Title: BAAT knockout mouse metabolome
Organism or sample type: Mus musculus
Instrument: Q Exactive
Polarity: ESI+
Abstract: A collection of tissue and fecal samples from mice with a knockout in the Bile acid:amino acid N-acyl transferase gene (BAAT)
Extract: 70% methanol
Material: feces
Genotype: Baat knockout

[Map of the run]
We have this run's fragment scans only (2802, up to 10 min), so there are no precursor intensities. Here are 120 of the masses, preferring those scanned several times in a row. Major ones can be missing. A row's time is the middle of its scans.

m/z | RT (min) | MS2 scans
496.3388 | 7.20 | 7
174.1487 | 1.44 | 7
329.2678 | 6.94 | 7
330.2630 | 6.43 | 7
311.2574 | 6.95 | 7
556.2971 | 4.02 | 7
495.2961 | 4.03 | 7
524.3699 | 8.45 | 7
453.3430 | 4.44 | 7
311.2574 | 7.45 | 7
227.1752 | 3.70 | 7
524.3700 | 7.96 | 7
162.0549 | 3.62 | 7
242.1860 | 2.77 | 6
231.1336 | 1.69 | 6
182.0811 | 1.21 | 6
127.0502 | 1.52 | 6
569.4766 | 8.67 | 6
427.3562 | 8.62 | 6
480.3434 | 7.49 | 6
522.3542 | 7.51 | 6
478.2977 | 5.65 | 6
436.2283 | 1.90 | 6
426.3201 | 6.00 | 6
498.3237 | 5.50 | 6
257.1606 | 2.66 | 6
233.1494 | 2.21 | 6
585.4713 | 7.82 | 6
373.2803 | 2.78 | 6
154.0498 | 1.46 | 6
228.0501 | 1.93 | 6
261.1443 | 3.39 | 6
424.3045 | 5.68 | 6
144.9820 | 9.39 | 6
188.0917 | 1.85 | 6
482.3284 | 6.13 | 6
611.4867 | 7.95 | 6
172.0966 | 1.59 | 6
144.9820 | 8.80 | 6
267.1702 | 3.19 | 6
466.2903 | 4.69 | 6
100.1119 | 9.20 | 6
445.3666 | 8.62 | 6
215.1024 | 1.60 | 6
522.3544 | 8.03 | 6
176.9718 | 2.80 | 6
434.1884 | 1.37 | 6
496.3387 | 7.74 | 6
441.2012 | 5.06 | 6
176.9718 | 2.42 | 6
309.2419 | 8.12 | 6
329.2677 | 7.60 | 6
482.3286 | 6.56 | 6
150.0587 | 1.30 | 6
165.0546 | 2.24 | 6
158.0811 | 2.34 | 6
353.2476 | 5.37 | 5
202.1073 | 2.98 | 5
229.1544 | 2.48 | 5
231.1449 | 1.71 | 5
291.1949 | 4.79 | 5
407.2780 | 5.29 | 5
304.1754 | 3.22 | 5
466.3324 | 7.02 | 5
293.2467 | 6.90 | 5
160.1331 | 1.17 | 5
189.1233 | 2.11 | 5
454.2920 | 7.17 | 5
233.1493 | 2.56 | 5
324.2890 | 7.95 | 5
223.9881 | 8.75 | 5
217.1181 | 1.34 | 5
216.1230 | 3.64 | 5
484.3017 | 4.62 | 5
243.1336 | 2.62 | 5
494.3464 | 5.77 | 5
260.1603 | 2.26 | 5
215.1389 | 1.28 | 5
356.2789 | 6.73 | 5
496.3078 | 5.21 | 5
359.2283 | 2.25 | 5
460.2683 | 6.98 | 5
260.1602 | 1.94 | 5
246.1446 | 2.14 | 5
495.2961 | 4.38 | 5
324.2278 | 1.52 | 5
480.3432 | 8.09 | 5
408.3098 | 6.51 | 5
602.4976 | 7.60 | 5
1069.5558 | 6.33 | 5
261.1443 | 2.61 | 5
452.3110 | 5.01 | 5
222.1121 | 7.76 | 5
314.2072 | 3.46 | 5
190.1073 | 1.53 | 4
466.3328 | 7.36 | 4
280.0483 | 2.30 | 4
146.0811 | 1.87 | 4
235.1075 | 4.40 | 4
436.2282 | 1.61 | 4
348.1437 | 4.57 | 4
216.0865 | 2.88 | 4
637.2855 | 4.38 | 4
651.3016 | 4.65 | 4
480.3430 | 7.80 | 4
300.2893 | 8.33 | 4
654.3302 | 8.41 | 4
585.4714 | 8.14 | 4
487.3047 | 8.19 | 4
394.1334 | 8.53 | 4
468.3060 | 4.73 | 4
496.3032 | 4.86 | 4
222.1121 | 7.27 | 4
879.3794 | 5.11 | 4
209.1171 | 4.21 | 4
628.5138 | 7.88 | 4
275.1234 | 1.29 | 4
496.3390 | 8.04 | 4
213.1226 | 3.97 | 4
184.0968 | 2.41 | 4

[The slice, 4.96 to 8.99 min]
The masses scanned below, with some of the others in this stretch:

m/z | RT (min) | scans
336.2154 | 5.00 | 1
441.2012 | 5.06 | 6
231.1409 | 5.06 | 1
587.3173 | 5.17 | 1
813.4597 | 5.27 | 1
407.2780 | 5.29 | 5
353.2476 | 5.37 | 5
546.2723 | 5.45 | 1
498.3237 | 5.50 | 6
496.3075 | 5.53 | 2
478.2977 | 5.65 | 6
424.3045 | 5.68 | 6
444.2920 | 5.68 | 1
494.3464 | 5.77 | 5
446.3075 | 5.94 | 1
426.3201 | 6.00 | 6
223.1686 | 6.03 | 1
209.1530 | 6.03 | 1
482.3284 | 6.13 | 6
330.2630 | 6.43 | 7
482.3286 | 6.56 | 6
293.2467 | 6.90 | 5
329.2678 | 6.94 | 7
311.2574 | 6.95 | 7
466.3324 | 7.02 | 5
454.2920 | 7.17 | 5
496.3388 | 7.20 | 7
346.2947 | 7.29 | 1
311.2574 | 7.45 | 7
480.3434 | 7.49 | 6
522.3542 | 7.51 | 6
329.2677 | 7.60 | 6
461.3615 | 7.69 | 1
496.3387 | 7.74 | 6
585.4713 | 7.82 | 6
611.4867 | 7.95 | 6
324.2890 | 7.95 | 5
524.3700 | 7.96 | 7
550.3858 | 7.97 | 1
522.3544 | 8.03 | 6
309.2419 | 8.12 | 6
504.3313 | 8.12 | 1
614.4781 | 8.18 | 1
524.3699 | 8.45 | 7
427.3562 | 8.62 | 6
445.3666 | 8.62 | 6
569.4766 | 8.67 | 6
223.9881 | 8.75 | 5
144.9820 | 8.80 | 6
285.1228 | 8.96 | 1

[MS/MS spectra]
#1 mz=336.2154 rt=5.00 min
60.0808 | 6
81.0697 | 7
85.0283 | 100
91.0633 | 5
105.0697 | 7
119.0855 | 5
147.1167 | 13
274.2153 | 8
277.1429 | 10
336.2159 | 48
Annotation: Ion formula C19H30NO4+; adduct and structure open.
Fragment ions:
  60.0808 = C3H10N+
  81.0697 = C6H9+
  85.0283 = C4H5O2+
  105.0697 = C8H9+
  119.0855 = C9H11+
  147.1167 = C11H15+
  274.2153 = C18H28NO+ (CH2O3 lost)
  277.1429 = C16H21O4+ (C3H9N lost)
  336.2159 = C19H30NO4+ precursor

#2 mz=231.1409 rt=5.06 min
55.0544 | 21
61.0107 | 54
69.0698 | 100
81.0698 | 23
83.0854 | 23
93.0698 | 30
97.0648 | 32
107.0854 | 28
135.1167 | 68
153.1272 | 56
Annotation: Ion formula C12H23O2S+; adduct and structure open.
Fragment ions:
  55.0544 = C4H7+
  61.0107 = C2H5S+
  69.0698 = C5H9+
  81.0698 = C6H9+
  83.0854 = C6H11+
  93.0698 = C7H9+
  97.0648 = C6H9O+
  107.0854 = C8H11+
  135.1167 = C10H15+
  153.1272 = C10H17O+ (C2H6OS lost)

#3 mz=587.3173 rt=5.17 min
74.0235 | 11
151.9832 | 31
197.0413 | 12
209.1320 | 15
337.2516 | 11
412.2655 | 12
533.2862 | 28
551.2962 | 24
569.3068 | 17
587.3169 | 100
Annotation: Tentative composition C31H48NaO9+. This scan alone may not settle the call.
Fragment ions:
  197.0413 = C7H10NaO5+
  209.1320 = C16H17+
  337.2516 = C24H33O+
  569.3068 = C31H46NaO8+ (H2O lost)
  587.3169 = C31H48NaO9+ precursor

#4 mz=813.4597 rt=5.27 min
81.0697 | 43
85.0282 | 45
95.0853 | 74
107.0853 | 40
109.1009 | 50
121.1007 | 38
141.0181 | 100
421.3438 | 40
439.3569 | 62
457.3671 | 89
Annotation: [M+H]+ of C42H68O15; a weak lead is Kudzusaponin SA1, CC1(C)CC2C3=CCC4C5(C)CCC(OC6OC(C(=O)O)C(O)C(O)C6OC6OC(CO)C(O)C(O)C6O)C(C)(CO)C5CCC4(C)C3(C)CCC2(C)C(O)C1O or something close to it.
Fragment ions:
  81.0697 = C6H9+
  85.0282 = C4H5O2+
  95.0853 = C7H11+
  107.0853 = C8H11+
  109.1009 = C8H13+
  121.1007 = C9H13+
  141.0181 = C6H5O4+
  439.3569 = C30H47O2+
  457.3671 = C30H49O3+

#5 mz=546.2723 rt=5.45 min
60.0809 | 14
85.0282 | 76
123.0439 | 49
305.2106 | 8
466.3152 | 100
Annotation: Likely formula C26H43NO9S ([M+H]+, ion C26H44NO9S+).
Candidates for C26H43NO9S [M+H]+, with the chance of each:
  C[N+](C)(C)CC(CC(=O)[O-])OC(=O)CCCCCCCCCCCCc1cc(O)cc(OS(=O)(=O)O)c1 (in silico) 0.22
  something else 0.78
Fragment ions:
  60.0809 = C3H10N+
  85.0282 = C4H5O2+
  123.0439 = C7H7O2+
  305.2106 = C19H29O3+
  466.3152 = C26H44NO6+ (SO3 lost)

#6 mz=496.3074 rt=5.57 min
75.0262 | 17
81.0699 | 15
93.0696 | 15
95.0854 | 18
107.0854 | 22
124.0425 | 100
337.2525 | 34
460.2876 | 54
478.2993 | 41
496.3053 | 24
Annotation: Level 3: related to the [M+H-H2O]+ ion of (((3a,7a,22S)-3,7,22-trihydroxy-24-oxocholan-24-yl)amino)ethanesulfonic acid, CC(CC(O)C(=O)NCCS(=O)(=O)O)C1CCC2C3C(O)CC4CC(O)CCC4(C)C3CCC12C, with +CH2 -O (-1.9793 Da). Ion formula C27H46NO5S+. The scaffold is a hypothesis.
Fragment ions:
  81.0699 = C6H9+
  93.0696 = C7H9+
  95.0854 = C7H11+
  107.0854 = C8H11+
  124.0425 = C3H10NO2S+
  337.2525 = C24H33O+
  496.3053 = C27H46NO5S+ precursor

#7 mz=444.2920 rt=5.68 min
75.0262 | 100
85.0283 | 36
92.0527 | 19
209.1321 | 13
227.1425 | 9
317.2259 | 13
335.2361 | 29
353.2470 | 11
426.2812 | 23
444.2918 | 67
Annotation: Level 4: C27H42NO2S+.
Fragment ions:
  75.0262 = C3H7S+
  85.0283 = C4H5O2+
  92.0527 = C3H10NS+
  209.1321 = C16H17+
  227.1425 = C16H19O+
  317.2259 = C24H29+
  335.2361 = C24H31O+
  353.2470 = C24H33O2+ (C3H9NS lost)
  426.2812 = C27H40NOS+ (H2O lost)
  444.2918 = C27H42NO2S+ precursor

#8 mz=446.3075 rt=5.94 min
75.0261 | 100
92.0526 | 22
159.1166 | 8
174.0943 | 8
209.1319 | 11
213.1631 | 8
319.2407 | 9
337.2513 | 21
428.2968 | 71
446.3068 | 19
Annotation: Tentative composition C27H44NO2S+.
Fragment ions:
  75.0261 = C3H7S+
  92.0526 = C3H10NS+
  159.1166 = C12H15+
  174.0943 = C8H16NOS+
  209.1319 = C16H17+
  213.1631 = C16H21+
  319.2407 = C24H31+
  337.2513 = C24H33O+
  428.2968 = C27H42NOS+ (H2O lost)
  446.3068 = C27H44NO2S+ precursor

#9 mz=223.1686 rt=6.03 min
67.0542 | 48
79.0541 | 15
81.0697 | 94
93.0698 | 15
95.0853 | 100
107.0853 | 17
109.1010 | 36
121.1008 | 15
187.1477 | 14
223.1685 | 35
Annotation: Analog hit: FA 18:3 | [M+H]+ | delta -56.0626 | -C4H8. That gives C14H22O2 ([M+H]+). Likely change: C4H8 fewer (shorter chain). The scaffold is a hypothesis.
Fragment ions:
  67.0542 = C5H7+
  79.0541 = C6H7+
  81.0697 = C6H9+
  93.0698 = C7H9+
  95.0853 = C7H11+
  107.0853 = C8H11+
  109.1010 = C8H13+
  121.1008 = C9H13+
  187.1477 = C14H19+ (2 H2O lost)
  223.1685 = C14H23O2+ precursor

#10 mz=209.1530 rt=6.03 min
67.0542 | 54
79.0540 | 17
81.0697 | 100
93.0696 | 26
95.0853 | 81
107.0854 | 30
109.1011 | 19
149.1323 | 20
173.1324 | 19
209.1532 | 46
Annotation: Ion formula C13H21O2+; adduct and structure open.
Fragment ions:
  67.0542 = C5H7+
  79.0540 = C6H7+
  81.0697 = C6H9+
  93.0696 = C7H9+
  95.0853 = C7H11+
  107.0854 = C8H11+
  109.1011 = C8H13+
  149.1323 = C11H17+ (C2H4O2 lost)
  173.1324 = C13H17+ (2 H2O lost)
  209.1532 = C13H21O2+ precursor

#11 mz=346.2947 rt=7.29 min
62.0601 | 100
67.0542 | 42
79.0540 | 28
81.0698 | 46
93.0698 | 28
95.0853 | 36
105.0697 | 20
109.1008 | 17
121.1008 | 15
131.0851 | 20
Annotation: Likely formula C19H39NO4 ([M+H]+, ion C19H40NO4+).
Fragment ions:
  62.0601 = C2H8NO+
  67.0542 = C5H7+
  79.0540 = C6H7+
  81.0698 = C6H9+
  93.0698 = C7H9+
  95.0853 = C7H11+
  105.0697 = C8H9+
  109.1008 = C8H13+
  121.1008 = C9H13+
  131.0851 = C10H11+

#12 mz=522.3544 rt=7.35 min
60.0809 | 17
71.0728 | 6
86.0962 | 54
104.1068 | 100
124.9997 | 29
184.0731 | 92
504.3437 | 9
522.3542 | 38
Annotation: [M+H]+ of LPC 18:1, C26H52NO7P (rule-based lipid annotation). The chain is known only by its carbons and double bonds.
Fragment ions:
  60.0809 = C3H10N+
  86.0962 = C5H12N+
  104.1068 = C5H14NO+
  124.9997 = C2H6O4P+
  184.0731 = C5H15NO4P+
  504.3437 = C26H51NO6P+ (H2O lost)
  522.3542 = C26H53NO7P+ precursor

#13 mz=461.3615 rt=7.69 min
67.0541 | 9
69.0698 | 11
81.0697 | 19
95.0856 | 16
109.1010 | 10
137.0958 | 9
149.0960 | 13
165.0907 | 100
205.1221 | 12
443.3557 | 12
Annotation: [M+H]+ of C29H48O4; a weak lead is 13'-carboxy-alpha-tocopherol, Cc1c(C)c2c(c(C)c1O)CCC(C)(CCCC(C)CCCC(C)CCCC(C)C(=O)O)O2 or something close to it.
Fragment ions:
  67.0541 = C5H7+
  69.0698 = C5H9+
  81.0697 = C6H9+
  95.0856 = C7H11+
  109.1010 = C8H13+
  137.0958 = C9H13O+
  149.0960 = C10H13O+
  165.0907 = C10H13O2+
  205.1221 = C13H17O2+

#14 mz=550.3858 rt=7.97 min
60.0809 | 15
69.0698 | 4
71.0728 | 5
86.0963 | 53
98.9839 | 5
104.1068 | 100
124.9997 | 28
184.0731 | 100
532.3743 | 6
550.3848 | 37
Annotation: Fragments are those of a lysophosphatidylcholine. Mass fits LPC 20:1, C28H56NO7P, as [M+H]+.
Fragment ions:
  60.0809 = C3H10N+
  69.0698 = C5H9+
  86.0963 = C5H12N+
  98.9839 = H4O4P+
  104.1068 = C5H14NO+
  124.9997 = C2H6O4P+
  184.0731 = C5H15NO4P+
  532.3743 = C28H55NO6P+ (H2O lost)
  550.3848 = C28H57NO7P+ precursor

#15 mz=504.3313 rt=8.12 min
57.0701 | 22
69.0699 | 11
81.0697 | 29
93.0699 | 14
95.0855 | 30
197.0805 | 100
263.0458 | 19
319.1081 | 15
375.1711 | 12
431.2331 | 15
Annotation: Likely formula C29H42O6 ([M+NH4]+, ion C29H46NO6+).
Fragment ions:
  57.0701 = C4H9+
  69.0699 = C5H9+
  81.0697 = C6H9+
  93.0699 = C7H9+
  95.0855 = C7H11+
  197.0805 = C10H13O4+

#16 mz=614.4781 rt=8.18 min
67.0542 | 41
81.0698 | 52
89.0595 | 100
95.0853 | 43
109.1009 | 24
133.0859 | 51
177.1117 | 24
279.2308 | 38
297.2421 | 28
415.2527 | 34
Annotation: Low-mass fragments fit 133.0859 C6H13O3+, 109.1009 C8H13+, 95.0853 C7H11+, 89.0595 C4H9O2+, 81.0698 C6H9+, 67.0542 C5H7+. Commonly read as 133.0859 (polyethylene glycol unit), 89.0595 (polyethylene glycol unit), though other structures fit.

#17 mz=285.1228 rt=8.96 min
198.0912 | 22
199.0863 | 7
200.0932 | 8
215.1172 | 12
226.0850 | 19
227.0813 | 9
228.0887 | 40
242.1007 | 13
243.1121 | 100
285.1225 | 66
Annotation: Likely formula C16H16N2O3 ([M+H]+, ion C16H17N2O3+).
Fragment ions:
  198.0912 = C13H12NO+ (C3H5NO2 lost)
  199.0863 = C12H11N2O+ (C4H6O2 lost)
  215.1172 = C13H15N2O+ (C3H2O2 lost)
  226.0850 = C14H12NO2+ (C2H5NO lost)
  227.0813 = C13H11N2O2+ (C3H6O lost)
  228.0887 = C13H12N2O2+•
  243.1121 = C14H15N2O2+ (C2H2O lost)
  285.1225 = C16H17N2O3+ precursor

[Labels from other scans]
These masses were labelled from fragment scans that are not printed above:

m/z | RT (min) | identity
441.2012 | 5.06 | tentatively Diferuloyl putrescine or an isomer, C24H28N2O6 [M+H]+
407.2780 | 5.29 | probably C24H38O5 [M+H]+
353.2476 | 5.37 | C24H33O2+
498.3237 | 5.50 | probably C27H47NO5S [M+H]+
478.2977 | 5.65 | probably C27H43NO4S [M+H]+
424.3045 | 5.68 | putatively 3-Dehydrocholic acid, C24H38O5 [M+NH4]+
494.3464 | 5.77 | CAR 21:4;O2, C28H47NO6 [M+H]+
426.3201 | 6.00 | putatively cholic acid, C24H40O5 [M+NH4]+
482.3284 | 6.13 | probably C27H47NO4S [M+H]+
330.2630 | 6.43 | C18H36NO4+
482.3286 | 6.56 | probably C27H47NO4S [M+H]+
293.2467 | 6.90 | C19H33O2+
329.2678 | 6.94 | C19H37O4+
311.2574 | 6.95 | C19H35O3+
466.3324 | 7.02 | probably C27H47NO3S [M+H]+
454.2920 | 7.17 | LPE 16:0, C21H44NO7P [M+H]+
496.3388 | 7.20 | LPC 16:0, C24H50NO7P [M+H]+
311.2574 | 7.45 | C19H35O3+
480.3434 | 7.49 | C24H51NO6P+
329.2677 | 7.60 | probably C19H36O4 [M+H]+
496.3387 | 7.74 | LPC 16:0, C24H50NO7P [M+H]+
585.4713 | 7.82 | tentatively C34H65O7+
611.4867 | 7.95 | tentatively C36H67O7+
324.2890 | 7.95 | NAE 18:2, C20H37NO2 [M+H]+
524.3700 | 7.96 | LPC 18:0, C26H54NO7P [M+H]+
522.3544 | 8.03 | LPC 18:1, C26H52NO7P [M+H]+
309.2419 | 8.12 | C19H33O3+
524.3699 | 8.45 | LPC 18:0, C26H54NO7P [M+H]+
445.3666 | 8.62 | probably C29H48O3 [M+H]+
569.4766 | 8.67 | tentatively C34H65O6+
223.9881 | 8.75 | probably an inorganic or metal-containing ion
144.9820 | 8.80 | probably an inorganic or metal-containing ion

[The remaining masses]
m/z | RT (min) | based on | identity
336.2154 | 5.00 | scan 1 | C19H30NO4+
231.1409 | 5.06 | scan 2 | C12H23O2S+
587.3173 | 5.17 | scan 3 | tentatively C31H48NaO9+
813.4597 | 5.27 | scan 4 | tentatively Kudzusaponin SA1 or an isomer, C42H68O15 [M+H]+
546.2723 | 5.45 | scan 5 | probably C26H43NO9S [M+H]+
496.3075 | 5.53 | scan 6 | C27H46NO5S+
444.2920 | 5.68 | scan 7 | C27H42NO2S+
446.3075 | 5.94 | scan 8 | tentatively C27H44NO2S+
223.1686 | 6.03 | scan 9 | probably C14H22O2 [M+H]+
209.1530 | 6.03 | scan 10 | C13H21O2+
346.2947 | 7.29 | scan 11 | probably C19H39NO4 [M+H]+
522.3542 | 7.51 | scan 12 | LPC 18:1, C26H52NO7P [M+H]+
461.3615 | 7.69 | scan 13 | tentatively 13'-carboxy-alpha-tocopherol or an isomer, C29H48O4 [M+H]+
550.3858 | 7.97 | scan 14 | LPC 20:1, C28H56NO7P [M+H]+
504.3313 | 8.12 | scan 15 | probably C29H42O6 [M+NH4]+
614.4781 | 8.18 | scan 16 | not assigned
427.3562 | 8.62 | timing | probably [M+H-H2O]+ of the molecule that gives 445.3666 (C29H48O3)
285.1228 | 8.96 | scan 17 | probably C16H16N2O3 [M+H]+

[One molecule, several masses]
- At 8.62 min, 2 masses probably come from one molecule, C29H48O3: 445.3666 [M+H]+ and 427.3562 [M+H-H2O]+.